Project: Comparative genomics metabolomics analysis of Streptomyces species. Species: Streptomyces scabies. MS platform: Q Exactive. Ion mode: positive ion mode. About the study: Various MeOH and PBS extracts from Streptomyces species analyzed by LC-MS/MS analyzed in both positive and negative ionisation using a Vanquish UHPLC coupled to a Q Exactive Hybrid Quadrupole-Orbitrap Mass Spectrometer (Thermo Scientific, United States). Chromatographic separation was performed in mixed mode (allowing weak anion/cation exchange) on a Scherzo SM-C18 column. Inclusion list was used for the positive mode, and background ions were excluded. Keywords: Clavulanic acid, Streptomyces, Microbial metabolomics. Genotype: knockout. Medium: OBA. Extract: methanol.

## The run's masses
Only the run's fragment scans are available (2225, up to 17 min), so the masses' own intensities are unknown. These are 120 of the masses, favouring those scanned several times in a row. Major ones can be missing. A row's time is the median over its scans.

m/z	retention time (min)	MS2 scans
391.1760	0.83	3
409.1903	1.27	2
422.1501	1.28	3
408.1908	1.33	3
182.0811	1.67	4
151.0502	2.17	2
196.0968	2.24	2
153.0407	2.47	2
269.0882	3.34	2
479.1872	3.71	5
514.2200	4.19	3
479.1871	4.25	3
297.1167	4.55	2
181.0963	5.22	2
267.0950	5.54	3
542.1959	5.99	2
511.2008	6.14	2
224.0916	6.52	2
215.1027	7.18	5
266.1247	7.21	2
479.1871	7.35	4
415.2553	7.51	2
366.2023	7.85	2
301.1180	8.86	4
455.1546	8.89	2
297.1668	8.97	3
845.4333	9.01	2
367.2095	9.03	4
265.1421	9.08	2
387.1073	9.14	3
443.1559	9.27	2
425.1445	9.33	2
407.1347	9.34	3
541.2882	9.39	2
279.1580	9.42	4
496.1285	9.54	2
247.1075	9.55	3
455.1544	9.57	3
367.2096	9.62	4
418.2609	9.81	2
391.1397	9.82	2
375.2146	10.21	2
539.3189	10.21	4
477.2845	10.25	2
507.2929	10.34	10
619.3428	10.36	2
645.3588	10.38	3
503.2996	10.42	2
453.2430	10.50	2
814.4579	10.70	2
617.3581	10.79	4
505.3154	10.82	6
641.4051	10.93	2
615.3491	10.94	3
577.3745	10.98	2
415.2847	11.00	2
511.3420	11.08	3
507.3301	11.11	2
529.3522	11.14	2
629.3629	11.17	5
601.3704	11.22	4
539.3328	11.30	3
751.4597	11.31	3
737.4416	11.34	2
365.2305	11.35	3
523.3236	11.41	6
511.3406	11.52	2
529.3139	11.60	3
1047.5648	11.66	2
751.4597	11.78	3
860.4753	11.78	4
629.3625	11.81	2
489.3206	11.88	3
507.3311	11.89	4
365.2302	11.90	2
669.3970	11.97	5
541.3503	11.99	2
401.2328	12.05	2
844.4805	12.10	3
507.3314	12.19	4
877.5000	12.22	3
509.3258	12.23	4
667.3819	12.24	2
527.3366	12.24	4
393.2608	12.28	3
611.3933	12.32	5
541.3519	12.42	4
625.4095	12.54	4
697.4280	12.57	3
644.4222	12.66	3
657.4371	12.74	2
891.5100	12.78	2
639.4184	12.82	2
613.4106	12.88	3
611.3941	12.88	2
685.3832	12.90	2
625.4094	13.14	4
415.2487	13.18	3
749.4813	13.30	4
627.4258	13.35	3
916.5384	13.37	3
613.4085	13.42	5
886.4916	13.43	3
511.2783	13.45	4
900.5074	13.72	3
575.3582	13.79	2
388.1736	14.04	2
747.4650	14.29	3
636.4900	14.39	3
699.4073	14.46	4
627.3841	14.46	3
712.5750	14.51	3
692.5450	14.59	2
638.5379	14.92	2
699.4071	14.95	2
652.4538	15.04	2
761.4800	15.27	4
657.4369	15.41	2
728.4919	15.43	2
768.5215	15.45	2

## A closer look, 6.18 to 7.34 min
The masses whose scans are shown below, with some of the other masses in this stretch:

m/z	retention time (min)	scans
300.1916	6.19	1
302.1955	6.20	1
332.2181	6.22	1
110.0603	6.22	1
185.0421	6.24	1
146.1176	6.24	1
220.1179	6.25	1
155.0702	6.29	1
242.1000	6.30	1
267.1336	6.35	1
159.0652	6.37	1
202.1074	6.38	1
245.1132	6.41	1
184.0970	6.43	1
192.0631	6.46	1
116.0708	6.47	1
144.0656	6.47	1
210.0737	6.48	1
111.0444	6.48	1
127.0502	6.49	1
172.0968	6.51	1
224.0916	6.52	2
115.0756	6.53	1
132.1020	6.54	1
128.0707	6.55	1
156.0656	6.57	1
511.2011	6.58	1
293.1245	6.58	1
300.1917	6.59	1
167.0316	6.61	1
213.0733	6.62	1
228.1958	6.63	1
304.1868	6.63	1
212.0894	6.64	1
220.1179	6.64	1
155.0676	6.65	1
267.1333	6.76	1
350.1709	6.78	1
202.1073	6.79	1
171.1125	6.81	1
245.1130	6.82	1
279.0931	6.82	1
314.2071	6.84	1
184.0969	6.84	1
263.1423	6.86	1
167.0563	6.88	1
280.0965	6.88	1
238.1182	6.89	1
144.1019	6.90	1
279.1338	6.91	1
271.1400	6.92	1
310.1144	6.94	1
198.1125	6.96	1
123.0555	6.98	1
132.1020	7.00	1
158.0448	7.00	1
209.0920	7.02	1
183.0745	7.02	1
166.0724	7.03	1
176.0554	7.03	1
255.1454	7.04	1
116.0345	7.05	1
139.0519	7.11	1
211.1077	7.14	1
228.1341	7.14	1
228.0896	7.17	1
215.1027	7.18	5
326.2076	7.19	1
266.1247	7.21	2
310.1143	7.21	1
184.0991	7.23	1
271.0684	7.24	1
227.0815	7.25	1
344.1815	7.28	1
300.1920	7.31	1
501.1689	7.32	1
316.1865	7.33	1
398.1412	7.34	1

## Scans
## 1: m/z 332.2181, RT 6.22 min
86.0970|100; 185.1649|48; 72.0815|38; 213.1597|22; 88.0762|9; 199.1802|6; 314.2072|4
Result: Ion C15H30N3O5+, likely [M+H]+ of C15H29N3O5; structure open. Estimated probability 0.98.
Chance of each structure for C15H29N3O5 [M+H]+: 9% Leu-Val-Thr, CC(C)CC(N)C(=O)NC(C(=O)NC(C(=O)O)C(C)O)C(C)C; 3% Ile-Val-Thr, CCC(C)C(N)C(=O)NC(C(=O)NC(C(=O)O)C(C)O)C(C)C; 88% none of these

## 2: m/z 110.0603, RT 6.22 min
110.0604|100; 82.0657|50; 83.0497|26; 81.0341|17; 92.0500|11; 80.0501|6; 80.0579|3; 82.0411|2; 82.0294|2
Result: The ion is C6H8NO+. Estimated probability 1.00.

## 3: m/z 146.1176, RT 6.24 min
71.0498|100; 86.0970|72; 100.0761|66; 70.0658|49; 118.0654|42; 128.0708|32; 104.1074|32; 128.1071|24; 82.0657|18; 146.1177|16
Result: The ion is C7H16NO2+. Estimated probability 1.00.

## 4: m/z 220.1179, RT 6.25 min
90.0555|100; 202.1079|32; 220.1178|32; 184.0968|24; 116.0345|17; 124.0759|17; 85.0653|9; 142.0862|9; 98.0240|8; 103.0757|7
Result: pantothenic acid, C9H17NO5, [M+H]+, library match (level 2). SMILES CC(C)(CO)C(O)C(=O)NCCC(=O)O

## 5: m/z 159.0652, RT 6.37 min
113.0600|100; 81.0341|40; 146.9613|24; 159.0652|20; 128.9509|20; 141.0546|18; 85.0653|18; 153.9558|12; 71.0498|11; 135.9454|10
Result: Ion C7H11O4+, likely [M+H]+ of C7H10O4; structure open. Estimated probability 0.97.
Chance of each structure for C7H10O4 [M+H]+: 22% 3-hydroxy-4-methoxy-2-methyl-2,3-dihydropyran-6-one, COC1=CC(=O)OC(C)C1O; 5% COC1=CC(=O)C(O)CC1O (in silico); 73% none of these

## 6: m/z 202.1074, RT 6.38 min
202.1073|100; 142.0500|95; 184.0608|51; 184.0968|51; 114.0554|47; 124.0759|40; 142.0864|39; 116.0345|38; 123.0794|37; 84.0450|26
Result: The ion is C9H16NO4+. Estimated probability 1.00.
Chance of each structure for C9H17NO5 [M+H-H2O]+: 22% pantothenic acid, CC(C)(CO)C(O)C(=O)NCCC(=O)O; 78% none of these

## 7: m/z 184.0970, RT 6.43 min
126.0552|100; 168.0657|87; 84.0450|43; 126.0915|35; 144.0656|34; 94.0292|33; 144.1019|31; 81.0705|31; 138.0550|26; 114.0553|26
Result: The ion is C9H14NO3+. Estimated probability 0.99.

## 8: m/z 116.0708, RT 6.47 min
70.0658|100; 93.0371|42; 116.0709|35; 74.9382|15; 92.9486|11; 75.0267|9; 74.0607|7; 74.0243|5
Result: Ion C5H10NO2+, likely [M+H]+ of C5H9NO2; structure open. Estimated probability 0.95.
Chance of each structure for C5H9NO2 [M+H]+: 40% Proline, O=C(O)C1CCCN1; 60% none of these

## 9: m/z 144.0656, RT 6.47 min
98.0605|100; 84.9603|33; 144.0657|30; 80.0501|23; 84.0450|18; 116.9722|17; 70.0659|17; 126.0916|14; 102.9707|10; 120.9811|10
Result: The ion is C6H10NO3+. Estimated probability 0.99.

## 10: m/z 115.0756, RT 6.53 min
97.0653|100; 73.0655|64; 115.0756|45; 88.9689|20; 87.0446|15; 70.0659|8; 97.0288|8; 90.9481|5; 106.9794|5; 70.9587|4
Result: Ion C6H11O2+, likely [M+H]+ of C6H10O2; structure open. Estimated probability 0.98.
Chance of each structure for C6H10O2 [M+H]+: 18% 5-Hexanolide, CC1CCCC(=O)O1; 8% 3-hexenoic acid, CCC=CCC(=O)O; 4% Hexane-2,5-dione, CC(=O)CCC(C)=O; 3% 4-ethyl-4-methyloxetan-2-one, CCC1(C)CC(=O)O1; 3% Gamma-Caprolactone, CCC1CCC(=O)O1; 64% none of these

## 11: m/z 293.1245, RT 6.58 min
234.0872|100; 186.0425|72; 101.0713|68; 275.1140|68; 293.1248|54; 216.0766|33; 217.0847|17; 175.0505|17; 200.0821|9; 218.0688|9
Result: Ion C13H17N4O4+, likely [M+H]+ of C13H16N4O4; structure open. Estimated probability 0.86. Class: Carboxylic acids and derivatives.

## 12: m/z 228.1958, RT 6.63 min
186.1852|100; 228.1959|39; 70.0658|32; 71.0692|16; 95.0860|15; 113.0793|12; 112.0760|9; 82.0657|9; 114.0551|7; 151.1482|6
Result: Ion formula probably C13H26NO2+. The call may need more than this one scan. Estimated probability 0.69.
Chance of each structure for C13H25NO2 [M+H]+: 9% N-(9-methyl-8-oxodecyl)acetamide, CC(=O)NCCCCCCCC(=O)C(C)C; 8% N-(10-oxoundecyl)acetamide, CC(=O)CCCCCCCCCNC(C)=O; 7% CCCC(O)CC1CCCC(CC(C)=O)N1; 3% N-(8-oxoundecyl)acetamide, CCCC(=O)CCCCCCCNC(C)=O; 73% none of these

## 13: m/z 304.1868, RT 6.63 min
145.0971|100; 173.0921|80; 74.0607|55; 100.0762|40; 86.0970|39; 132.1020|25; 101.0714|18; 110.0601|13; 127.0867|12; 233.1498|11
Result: Ion C13H26N3O5+, likely [M+H]+ of C13H25N3O5; structure open. Estimated probability 1.00. Class: Polypeptides.
Chance of each structure for C13H25N3O5 [M+H]+: 11% Ala-Thr-Leu, CC(C)CC(NC(=O)C(NC(=O)C(C)N)C(C)O)C(=O)O; 6% Thr-Ala-Leu, CC(C)CC(NC(=O)C(C)NC(=O)C(N)C(C)O)C(=O)O; 4% Ala-Thr-Ile, CCC(C)C(NC(=O)C(NC(=O)C(C)N)C(C)O)C(=O)O; 79% none of these

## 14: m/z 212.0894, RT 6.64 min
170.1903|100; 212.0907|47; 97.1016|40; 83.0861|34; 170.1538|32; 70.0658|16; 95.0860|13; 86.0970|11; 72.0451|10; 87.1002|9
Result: Ion formula probably C8H15NNaO4+. This ion alone may not settle the call.

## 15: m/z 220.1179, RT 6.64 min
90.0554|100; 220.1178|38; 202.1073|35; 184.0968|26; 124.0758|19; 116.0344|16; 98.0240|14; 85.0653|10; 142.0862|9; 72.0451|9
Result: Neutral formula C9H17NO5 ([M+H]+); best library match pantothenic acid, SMILES CC(C)(CO)C(O)C(=O)NCCC(=O)O.

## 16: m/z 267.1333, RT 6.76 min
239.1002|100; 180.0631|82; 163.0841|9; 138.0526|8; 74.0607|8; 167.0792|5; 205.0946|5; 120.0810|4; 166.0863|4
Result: The ion is C13H19N2O4+. Much of the strong signal is not assigned to this ion.

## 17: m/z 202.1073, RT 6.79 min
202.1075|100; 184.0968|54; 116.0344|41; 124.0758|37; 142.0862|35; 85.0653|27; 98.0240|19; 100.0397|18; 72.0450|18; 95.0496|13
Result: The ion is C9H16NO4+. Estimated probability 1.00. Class: Organooxygen compounds.

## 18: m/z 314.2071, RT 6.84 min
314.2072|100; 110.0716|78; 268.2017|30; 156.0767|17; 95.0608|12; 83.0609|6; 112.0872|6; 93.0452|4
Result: Level 3: related to the [M+H]+ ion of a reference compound, CCCCCC(CC)NC(Cc1cnc[nH]1)C(=O)O, with +CH2O2 (+46.0055 Da). Ion C15H28N3O4+, neutral C15H27N3O4.

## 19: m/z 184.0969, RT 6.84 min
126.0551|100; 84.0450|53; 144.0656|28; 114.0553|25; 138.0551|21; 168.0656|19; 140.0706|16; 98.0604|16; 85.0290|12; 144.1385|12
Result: The ion is C9H14NO3+. Estimated probability 0.99.

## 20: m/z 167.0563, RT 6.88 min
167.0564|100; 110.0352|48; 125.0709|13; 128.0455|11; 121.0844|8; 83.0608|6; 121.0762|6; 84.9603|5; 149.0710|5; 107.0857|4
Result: Ion C6H7N4O2+, likely [M+H]+ of C6H6N4O2; structure open. Estimated probability 0.97.
Chance of each structure for C6H6N4O2 [M+H]+: 25% 1-Methylxanthine, Cn1c(=O)[nH]c2nc[nH]c2c1=O; 3% 3-imino-5-methylpyrrolo[3,4-c]pyrazole-4,6-diol, Cn1c(O)c2c(c1O)C(=N)N=N2; 72% none of these

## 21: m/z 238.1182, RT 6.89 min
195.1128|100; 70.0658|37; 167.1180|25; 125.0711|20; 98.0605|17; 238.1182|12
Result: The ion is C11H16N3O3+. Estimated probability 0.91.

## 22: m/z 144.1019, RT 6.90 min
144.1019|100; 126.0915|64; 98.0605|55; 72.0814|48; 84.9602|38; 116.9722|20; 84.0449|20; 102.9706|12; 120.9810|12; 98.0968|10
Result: The ion is C7H14NO2+. Estimated probability 1.00.

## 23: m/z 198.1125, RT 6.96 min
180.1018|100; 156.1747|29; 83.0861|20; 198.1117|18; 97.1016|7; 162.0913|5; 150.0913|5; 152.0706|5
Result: Ion C10H16NO3+, likely [M+H]+ of C10H15NO3; structure open. Estimated probability 0.87.

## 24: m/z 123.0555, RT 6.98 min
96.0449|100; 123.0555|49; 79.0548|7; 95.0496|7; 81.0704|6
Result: The ion is C6H7N2O+. Estimated probability 1.00. Class: Pyridines and derivatives.

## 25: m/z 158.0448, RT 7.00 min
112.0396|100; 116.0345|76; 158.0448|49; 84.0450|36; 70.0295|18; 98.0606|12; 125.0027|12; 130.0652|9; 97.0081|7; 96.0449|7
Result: The ion is C6H8NO4+. Estimated probability 0.99.
Chance of each structure: 8% 3-hydroxy-2-(2-oxopropanoylamino)propanoic acid, CC(=O)C(=O)NC(CO)C(=O)O as [M+H-H2O]+; 8% 2-(ethynylamino)butanedioic acid, C#CNC(CC(=O)O)C(=O)O as [M+H]+; 4% Clavam-2-carboxylate, O=C(O)C1CN2C(=O)CC2O1 as [M+H]+; 80% none of these

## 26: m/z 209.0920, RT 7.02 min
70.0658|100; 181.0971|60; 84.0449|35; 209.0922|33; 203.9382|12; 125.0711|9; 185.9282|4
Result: The ion is C10H13N2O3+. Estimated probability 1.00. Class: Carboxylic acids and derivatives.
Chance of each structure: 21% 1,7-diazatricyclo[7.3.0.03,7]dodecane-2,6,8-trione, O=C1C2CCC(=O)N2C(=O)C2CCCN12 as [M+H]+; 10% Cyclo(Pro-Glu), O=C(O)CCC1NC(=O)C2CCCN2C1=O as [M+H-H2O]+; 6% PyroGlu-Pro, O=C1CCC(C(=O)N2CCCC2C(=O)O)N1 as [M+H-H2O]+; 63% none of these

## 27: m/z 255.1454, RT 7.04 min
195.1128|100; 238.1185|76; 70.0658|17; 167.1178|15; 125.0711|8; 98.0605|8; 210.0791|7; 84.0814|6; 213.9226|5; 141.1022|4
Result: Ion C11H19N4O3+, likely [M+H]+ of C11H18N4O3; structure open. Estimated probability 0.80.
Chance of each structure for C11H18N4O3 [M+H]+: 20% NC(=O)NCCCC1NC(=O)C2CCCN2C1=O (in silico); 80% none of these

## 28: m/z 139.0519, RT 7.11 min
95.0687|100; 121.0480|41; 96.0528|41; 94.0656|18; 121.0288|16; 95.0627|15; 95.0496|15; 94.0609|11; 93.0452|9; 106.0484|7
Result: Precursor loses CO2 to 95.0627. By mass alone: 95.0496 C6H7O+, 93.0452 C5H5N2+.

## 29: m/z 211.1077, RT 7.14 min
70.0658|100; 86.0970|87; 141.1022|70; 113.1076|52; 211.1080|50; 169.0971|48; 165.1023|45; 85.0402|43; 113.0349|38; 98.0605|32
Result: The ion is C10H15N2O3+. Estimated probability 0.99.

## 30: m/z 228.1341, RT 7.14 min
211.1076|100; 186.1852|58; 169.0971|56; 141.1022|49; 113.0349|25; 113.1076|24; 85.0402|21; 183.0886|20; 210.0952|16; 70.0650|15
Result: Ion C10H18N3O3+, likely [M+H]+ of C10H17N3O3; structure open. Estimated probability 0.90. Class: Carboxylic acids and derivatives.

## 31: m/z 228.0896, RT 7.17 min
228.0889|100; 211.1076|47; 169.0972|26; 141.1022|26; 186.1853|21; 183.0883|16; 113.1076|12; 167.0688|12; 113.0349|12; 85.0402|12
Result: Ion formula probably C7H18NO5S+. This ion alone may not settle the call. Much of the strong signal is not assigned to this ion.

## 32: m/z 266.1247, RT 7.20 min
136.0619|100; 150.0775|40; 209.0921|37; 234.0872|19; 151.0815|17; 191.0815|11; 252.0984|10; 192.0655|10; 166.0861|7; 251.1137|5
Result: Ion formula probably C11H16N5O3+. Estimated probability 0.51.

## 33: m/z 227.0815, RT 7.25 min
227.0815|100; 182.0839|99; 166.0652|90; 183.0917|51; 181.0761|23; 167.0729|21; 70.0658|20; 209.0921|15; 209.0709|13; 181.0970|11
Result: Ion C13H11N2O2+, likely [M+H]+ of C13H10N2O2; structure open. Estimated probability 0.99. Class: Indoles and derivatives.
Chance of each structure for C13H10N2O2 [M+H]+: 14% 3,6-dihydroazepino[4,5-b]indole-9-carboxylic acid, O=C(O)c1ccc2[nH]c3c(c2c1)C=CNC=C3; 7% Nc1ccc2[nH]c3ccc(C(=O)O)cc3c2c1 (in silico); 6% 7-amino-9H-carbazole-2-carboxylic acid, Nc1ccc2c(c1)[nH]c1cc(C(=O)O)ccc12; 5% 1-amino-9H-carbazole-3-carboxylic acid, Nc1cc(C(=O)O)cc2c1[nH]c1ccccc12; 68% none of these

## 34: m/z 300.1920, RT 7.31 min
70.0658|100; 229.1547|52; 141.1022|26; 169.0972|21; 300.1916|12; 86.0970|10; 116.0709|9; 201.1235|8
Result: Ion C14H26N3O4+, likely [M+H]+ of C14H25N3O4; structure open. Estimated probability 1.00.
Chance of each structure for C14H25N3O4 [M+H]+: 48% Ala-Pro-Ile, CCC(C)C(NC(=O)C1CCCN1C(=O)C(C)N)C(=O)O; 12% Ala-Pro-Leu, CC(C)CC(NC(=O)C1CCCN1C(=O)C(C)N)C(=O)O; 40% none of these

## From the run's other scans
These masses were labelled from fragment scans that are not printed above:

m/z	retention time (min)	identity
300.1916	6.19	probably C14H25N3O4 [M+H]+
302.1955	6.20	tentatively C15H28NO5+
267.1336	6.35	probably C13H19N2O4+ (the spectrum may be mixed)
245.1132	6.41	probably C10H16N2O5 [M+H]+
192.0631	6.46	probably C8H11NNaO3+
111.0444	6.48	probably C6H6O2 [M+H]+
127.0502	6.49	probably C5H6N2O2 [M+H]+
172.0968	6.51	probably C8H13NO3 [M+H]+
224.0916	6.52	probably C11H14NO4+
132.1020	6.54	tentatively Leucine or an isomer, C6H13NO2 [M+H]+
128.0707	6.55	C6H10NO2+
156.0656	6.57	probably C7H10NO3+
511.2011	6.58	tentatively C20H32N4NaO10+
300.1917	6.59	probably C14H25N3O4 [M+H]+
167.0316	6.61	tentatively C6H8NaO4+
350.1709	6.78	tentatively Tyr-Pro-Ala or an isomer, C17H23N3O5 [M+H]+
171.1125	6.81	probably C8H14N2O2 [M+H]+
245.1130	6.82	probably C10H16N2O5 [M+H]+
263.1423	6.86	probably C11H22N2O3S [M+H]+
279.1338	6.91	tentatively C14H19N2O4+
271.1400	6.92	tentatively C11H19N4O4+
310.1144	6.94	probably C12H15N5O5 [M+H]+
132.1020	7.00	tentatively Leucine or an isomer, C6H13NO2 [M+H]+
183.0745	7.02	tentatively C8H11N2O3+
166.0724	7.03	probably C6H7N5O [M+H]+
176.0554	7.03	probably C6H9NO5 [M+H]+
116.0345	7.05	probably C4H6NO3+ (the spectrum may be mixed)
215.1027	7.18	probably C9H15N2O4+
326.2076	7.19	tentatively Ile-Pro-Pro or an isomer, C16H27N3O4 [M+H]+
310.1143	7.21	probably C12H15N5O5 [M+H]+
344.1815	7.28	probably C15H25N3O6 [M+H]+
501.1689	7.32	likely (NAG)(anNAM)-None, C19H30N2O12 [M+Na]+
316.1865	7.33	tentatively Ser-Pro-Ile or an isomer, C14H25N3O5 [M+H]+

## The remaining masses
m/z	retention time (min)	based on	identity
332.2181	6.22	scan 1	probably C15H29N3O5 [M+H]+
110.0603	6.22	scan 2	C6H8NO+
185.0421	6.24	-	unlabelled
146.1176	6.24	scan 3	C7H16NO2+
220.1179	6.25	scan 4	putatively pantothenic acid, C9H17NO5 [M+H]+
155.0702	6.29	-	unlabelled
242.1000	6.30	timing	probably [M+Na]+ of the molecule that gives 220.1179 (putatively pantothenic acid)
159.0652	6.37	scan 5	probably C7H10O4 [M+H]+
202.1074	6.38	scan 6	C9H16NO4+
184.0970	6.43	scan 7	C9H14NO3+
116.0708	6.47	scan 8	probably C5H9NO2 [M+H]+
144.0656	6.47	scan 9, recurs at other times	C6H10NO3+ (perhaps background, or a peak's tail)
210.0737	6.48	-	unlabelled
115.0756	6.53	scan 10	probably C6H10O2 [M+H]+
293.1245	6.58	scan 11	probably C13H16N4O4 [M+H]+
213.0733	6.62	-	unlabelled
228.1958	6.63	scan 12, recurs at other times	tentatively C13H26NO2+ (perhaps background, or a peak's tail)
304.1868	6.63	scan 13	probably C13H25N3O5 [M+H]+
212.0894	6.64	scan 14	tentatively C8H15NNaO4+
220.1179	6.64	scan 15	putatively pantothenic acid, C9H17NO5 [M+H]+
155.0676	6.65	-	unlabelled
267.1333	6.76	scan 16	probably C13H19N2O4+ (the spectrum may be mixed)
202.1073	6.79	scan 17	C9H16NO4+
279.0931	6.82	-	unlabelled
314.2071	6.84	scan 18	probably C15H27N3O4 [M+H]+
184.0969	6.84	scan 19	C9H14NO3+
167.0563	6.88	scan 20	probably C6H6N4O2 [M+H]+
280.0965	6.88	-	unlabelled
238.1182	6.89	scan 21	C11H16N3O3+
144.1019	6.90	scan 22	C7H14NO2+
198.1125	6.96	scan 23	probably C10H15NO3 [M+H]+
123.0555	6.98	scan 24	C6H7N2O+
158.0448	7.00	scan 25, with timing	probably [M+H-H2O]+ of the molecule that gives 176.0554 (C6H9NO5)
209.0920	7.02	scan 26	C10H13N2O3+
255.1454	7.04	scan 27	probably C11H18N4O3 [M+H]+
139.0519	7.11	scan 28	unlabelled
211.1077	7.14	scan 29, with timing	probably [M+H-NH3]+ of the molecule that gives 228.1341 (C10H17N3O3)
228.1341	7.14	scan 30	probably C10H17N3O3 [M+H]+
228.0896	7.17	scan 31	tentatively C7H18NO5S+ (the spectrum may be mixed)
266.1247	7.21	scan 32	tentatively C11H16N5O3+
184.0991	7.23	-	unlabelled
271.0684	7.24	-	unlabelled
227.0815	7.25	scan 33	probably C13H10N2O2 [M+H]+
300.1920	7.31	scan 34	probably C14H25N3O4 [M+H]+
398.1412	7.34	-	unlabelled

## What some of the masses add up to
- At 6.25 min, 2 masses probably come from one molecule, putatively pantothenic acid (C9H17NO5): 220.1179 [M+H]+ and 242.1000 [M+Na]+.
- At 7.03 min, 2 masses probably come from one molecule, C6H9NO5: 176.0554 [M+H]+ and 158.0448 [M+H-H2O]+.
- At 7.14 min, 2 masses probably come from one molecule, C10H17N3O3: 228.1341 [M+H]+ and 211.1077 [M+H-NH3]+.